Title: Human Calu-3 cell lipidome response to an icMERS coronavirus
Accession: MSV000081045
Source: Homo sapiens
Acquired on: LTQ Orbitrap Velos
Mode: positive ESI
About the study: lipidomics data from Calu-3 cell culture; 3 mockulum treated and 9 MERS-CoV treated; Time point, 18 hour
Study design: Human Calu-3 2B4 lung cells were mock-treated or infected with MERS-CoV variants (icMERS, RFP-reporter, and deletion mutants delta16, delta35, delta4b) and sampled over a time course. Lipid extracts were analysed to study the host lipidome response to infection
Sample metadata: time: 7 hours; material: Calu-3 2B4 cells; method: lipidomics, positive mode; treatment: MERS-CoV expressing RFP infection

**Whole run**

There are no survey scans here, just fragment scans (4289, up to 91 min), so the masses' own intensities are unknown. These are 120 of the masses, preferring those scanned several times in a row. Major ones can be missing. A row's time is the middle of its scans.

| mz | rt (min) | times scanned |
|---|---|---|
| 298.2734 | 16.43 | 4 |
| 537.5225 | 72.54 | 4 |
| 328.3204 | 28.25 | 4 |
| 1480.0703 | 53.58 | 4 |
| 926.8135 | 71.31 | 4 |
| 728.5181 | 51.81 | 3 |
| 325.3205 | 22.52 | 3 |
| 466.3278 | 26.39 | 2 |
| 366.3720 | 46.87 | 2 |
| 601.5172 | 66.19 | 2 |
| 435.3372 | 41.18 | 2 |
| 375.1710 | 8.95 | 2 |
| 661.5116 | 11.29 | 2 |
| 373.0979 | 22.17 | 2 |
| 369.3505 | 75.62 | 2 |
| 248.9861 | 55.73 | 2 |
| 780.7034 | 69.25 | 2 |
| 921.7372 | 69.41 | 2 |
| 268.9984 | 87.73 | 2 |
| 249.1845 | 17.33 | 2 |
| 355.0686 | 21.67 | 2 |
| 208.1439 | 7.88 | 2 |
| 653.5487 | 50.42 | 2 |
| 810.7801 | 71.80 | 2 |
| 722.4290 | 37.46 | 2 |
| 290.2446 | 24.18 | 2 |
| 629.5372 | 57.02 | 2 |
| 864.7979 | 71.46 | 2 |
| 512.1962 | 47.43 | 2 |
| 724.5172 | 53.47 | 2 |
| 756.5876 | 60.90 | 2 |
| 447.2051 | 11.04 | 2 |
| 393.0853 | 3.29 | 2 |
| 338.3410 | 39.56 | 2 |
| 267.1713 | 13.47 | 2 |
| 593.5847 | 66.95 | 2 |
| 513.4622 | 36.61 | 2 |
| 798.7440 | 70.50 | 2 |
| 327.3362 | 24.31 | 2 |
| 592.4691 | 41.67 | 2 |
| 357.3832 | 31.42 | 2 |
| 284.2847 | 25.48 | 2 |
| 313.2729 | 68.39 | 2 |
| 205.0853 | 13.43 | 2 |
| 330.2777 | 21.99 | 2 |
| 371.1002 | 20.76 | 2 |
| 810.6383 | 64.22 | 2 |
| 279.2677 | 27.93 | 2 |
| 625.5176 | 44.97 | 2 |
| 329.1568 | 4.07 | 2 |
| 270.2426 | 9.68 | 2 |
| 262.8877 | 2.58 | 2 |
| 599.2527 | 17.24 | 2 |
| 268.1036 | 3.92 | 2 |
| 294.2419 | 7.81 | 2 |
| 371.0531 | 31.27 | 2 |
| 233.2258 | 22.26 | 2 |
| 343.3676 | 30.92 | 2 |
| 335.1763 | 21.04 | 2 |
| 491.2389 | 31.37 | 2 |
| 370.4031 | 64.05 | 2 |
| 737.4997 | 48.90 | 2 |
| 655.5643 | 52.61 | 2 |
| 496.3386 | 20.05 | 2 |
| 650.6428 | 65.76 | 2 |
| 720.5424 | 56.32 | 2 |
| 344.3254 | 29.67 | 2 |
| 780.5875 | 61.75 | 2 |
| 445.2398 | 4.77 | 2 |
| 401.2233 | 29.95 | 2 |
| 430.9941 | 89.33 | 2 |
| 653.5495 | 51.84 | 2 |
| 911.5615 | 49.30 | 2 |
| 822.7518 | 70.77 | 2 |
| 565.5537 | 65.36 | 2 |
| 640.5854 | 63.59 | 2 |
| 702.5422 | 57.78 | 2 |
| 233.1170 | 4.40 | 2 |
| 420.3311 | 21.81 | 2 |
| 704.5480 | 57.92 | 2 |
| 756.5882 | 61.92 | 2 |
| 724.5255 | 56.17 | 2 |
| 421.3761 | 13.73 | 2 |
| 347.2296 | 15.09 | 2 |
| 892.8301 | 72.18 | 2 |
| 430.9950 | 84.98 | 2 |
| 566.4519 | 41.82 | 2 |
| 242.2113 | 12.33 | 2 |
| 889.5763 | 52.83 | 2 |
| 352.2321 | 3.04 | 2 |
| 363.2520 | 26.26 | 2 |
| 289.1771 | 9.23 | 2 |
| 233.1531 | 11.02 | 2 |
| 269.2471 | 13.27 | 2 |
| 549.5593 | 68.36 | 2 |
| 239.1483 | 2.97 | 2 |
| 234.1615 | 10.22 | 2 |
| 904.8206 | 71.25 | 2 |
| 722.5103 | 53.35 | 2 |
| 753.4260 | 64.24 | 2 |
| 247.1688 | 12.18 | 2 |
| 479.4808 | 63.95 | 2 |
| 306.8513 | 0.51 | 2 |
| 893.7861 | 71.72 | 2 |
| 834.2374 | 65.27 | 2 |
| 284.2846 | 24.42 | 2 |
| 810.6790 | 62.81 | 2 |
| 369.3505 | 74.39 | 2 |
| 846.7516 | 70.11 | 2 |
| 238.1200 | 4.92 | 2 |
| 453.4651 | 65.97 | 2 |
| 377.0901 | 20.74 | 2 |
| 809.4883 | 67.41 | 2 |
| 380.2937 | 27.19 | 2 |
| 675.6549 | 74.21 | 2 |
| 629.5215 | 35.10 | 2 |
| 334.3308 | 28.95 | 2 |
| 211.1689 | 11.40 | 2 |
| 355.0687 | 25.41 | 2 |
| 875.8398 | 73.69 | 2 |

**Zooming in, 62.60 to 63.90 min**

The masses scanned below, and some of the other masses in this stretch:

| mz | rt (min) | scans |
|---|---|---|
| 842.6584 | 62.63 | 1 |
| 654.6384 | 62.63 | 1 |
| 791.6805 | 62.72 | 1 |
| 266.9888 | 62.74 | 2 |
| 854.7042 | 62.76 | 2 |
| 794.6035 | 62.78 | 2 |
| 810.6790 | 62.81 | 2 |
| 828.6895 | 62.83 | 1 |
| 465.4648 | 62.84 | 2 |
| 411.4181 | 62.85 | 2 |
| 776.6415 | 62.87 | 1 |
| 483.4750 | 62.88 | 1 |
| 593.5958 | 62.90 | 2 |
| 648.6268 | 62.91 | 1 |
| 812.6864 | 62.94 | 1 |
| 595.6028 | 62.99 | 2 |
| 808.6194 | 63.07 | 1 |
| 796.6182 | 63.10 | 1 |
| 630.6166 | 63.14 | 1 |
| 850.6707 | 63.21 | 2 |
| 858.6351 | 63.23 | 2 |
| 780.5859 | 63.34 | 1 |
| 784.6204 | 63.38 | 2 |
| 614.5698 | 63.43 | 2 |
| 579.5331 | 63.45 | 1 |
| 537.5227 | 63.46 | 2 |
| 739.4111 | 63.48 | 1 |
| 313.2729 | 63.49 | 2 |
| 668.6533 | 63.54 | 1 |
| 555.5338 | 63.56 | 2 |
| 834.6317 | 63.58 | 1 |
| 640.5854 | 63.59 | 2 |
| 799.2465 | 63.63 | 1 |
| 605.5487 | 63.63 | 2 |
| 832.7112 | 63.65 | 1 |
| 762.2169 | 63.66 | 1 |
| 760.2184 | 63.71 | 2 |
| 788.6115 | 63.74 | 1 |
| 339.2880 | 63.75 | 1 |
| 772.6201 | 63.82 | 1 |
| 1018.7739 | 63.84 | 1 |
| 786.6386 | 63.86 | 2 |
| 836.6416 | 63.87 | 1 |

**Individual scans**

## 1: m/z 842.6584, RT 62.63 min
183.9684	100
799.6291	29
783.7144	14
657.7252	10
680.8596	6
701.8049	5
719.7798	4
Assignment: Ion formula probably C48H93NO8P+. A better scan would help confirm this. Some main peaks are unassigned, so the spectrum may be mixed.

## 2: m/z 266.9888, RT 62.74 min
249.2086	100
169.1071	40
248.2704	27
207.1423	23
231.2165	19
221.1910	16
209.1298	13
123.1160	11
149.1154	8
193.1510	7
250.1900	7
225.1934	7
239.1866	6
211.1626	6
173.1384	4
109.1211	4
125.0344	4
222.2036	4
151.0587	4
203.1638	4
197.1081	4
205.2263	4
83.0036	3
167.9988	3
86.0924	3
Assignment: Likely inorganic or metal-containing ion. A better scan would help confirm this.

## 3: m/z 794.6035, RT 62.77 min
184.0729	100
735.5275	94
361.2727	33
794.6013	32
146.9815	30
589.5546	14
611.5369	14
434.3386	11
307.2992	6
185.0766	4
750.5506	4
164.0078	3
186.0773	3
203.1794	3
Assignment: Likely the lipid PC O-38:5 (C46H84NO7P, [M+H]+).
Annotated peaks:
- 184.0729: C5H15NO4P+
- 307.2992: C21H39O+
- 361.2727: C23H37O3+
- 434.3386: C23H49NO4P+
- 589.5546: C39H73O3+
- 611.5369: C41H71O3+ loss of C5H14NO4P
- 794.6013: C46H85NO7P+ precursor

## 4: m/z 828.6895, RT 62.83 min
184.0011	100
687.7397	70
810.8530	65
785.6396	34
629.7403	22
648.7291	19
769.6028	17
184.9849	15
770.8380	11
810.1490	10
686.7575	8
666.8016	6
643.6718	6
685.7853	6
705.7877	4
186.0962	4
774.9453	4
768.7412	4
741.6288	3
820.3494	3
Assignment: Ion formula probably C48H94NO9+. A better scan would help confirm this.

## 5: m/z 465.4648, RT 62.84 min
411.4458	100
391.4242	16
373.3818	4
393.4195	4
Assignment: Ion formula probably C31H61O2+. This ion alone may not settle the call. Some main peaks are unassigned, so the spectrum may be mixed.

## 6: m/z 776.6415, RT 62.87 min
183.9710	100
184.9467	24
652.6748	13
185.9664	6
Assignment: Ion formula probably C44H89NO7P+. What was isolated is the M+2 isotope of that ion.

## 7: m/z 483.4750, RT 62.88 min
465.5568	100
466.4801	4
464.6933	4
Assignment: The ion is C31H63O3+. A better scan would help confirm this. Some main peaks are unassigned, so the spectrum may be mixed.

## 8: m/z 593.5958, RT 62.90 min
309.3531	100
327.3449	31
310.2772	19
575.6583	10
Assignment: Ion formula probably C38H77N2O2+. A better scan would help confirm this.

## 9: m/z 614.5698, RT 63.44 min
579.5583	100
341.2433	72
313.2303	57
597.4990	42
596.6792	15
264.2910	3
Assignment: A weak lead: Cer 37:0;O4, C37H75NO5, [M+H]+. Some main peaks are unassigned, so the spectrum may be mixed.

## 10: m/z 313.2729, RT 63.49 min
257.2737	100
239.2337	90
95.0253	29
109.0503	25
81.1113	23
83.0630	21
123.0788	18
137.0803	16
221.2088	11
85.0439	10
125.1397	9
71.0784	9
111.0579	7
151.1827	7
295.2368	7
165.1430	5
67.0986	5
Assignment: Ion formula probably C19H37O3+. A better scan would help confirm this.

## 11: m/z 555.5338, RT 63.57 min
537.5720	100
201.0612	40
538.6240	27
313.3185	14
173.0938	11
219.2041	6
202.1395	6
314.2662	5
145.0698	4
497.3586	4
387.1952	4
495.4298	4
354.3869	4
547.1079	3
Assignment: Ion formula probably C35H71O4+. A better scan would help confirm this.

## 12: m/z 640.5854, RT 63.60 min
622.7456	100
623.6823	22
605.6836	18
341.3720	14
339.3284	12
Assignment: The ion is C39H78NO5+. A better scan would help confirm this. Some main peaks are unassigned, so the spectrum may be mixed.

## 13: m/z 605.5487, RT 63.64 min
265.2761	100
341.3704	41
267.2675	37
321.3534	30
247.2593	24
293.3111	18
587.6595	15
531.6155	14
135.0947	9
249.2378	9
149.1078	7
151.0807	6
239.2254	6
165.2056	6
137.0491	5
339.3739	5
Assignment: Ion formula probably C39H73O4+. A better scan would help confirm this.

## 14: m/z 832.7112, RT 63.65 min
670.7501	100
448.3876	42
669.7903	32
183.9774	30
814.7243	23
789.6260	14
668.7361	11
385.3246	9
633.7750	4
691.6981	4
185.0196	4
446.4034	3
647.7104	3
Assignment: Ion formula probably C48H96NO9+. What was isolated is the M+2 isotope of that ion.

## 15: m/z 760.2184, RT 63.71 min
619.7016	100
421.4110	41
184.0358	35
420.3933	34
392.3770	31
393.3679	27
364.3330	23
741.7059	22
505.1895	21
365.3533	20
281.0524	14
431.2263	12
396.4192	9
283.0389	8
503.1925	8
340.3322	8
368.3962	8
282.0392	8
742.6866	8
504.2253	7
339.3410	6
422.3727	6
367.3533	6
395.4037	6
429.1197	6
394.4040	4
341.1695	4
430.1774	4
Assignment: Likely siloxane background ion. A better scan would help confirm this.

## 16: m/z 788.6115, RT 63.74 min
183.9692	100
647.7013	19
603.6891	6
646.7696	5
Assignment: Ion formula probably C44H87NO8P+. A better scan would help confirm this. Some main peaks are unassigned, so the spectrum may be mixed.

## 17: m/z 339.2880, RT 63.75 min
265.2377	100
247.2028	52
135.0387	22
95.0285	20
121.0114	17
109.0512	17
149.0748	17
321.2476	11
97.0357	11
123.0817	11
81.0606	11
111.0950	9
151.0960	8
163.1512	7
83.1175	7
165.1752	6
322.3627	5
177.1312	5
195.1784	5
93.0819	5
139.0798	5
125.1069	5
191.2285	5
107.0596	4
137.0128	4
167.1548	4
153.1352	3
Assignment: Ion formula probably C21H39O3+. A better scan would help confirm this.

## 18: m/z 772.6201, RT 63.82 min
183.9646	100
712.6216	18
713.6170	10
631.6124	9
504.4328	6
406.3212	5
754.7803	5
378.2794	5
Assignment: Ion formula probably C44H87NO7P+.
Annotated peaks:
- 183.9646: C2H3NO7P+
- 378.2794: C26H36NO+
- 631.6124: C39H84O3P+ loss of C5H3NO4
- 713.6170: C43H86O5P+ loss of CHNO2

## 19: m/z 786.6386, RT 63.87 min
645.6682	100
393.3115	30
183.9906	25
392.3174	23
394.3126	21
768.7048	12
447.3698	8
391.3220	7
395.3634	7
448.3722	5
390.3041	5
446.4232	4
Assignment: The ion is C45H89NO7P+. A better scan would help confirm this.

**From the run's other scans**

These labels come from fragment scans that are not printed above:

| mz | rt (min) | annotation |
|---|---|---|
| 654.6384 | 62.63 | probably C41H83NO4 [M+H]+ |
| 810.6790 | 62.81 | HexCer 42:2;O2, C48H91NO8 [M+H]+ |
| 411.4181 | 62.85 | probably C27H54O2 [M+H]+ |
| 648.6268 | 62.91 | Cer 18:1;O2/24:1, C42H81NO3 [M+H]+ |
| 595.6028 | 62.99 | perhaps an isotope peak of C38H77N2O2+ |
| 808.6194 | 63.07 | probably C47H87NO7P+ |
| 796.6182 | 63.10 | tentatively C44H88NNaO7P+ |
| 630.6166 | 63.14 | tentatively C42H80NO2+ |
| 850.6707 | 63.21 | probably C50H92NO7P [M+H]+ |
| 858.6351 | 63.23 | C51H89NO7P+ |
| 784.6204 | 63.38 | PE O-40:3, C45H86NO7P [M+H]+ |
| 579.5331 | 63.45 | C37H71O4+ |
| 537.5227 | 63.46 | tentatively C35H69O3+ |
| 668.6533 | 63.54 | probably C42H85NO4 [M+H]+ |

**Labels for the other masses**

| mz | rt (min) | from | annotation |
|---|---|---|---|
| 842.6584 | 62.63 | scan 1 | tentatively C48H93NO8P+ (the spectrum may be mixed) |
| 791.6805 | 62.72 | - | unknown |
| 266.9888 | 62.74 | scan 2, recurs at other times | probably an inorganic or metal-containing ion (perhaps background, or a peak's tail) |
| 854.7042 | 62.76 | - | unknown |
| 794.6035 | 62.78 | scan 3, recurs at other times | likely PC O-38:5, C46H84NO7P [M+H]+ (perhaps background, or a peak's tail) |
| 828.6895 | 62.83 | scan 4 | tentatively C48H94NO9+ |
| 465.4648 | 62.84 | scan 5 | tentatively C31H61O2+ (the spectrum may be mixed) |
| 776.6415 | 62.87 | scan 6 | perhaps an isotope peak of C44H89NO7P+ |
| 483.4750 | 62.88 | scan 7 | probably C31H63O3+ (the spectrum may be mixed) |
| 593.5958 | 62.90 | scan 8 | tentatively C38H77N2O2+ |
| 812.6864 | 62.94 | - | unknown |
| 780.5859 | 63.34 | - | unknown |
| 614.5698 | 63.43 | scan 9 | tentatively Cer 37:0;O4, C37H75NO5 [M+H]+ (the spectrum may be mixed) |
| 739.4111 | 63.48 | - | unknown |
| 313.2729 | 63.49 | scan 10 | tentatively C19H37O3+ |
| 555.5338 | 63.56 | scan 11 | tentatively C35H71O4+ |
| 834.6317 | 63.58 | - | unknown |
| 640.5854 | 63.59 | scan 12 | probably C39H78NO5+ (the spectrum may be mixed) |
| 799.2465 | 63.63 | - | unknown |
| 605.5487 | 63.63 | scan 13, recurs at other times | tentatively C39H73O4+ (perhaps background, or a peak's tail) |
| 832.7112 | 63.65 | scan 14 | perhaps an isotope peak of C48H96NO9+ |
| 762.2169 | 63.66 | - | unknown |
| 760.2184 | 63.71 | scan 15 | probably a siloxane background ion |
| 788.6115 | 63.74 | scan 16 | tentatively C44H87NO8P+ (the spectrum may be mixed) |
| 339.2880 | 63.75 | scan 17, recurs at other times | tentatively C21H39O3+ (perhaps background, or a peak's tail) |
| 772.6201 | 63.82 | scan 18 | tentatively C44H87NO7P+ |
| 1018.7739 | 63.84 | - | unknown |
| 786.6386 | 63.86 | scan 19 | probably C45H89NO7P+ |
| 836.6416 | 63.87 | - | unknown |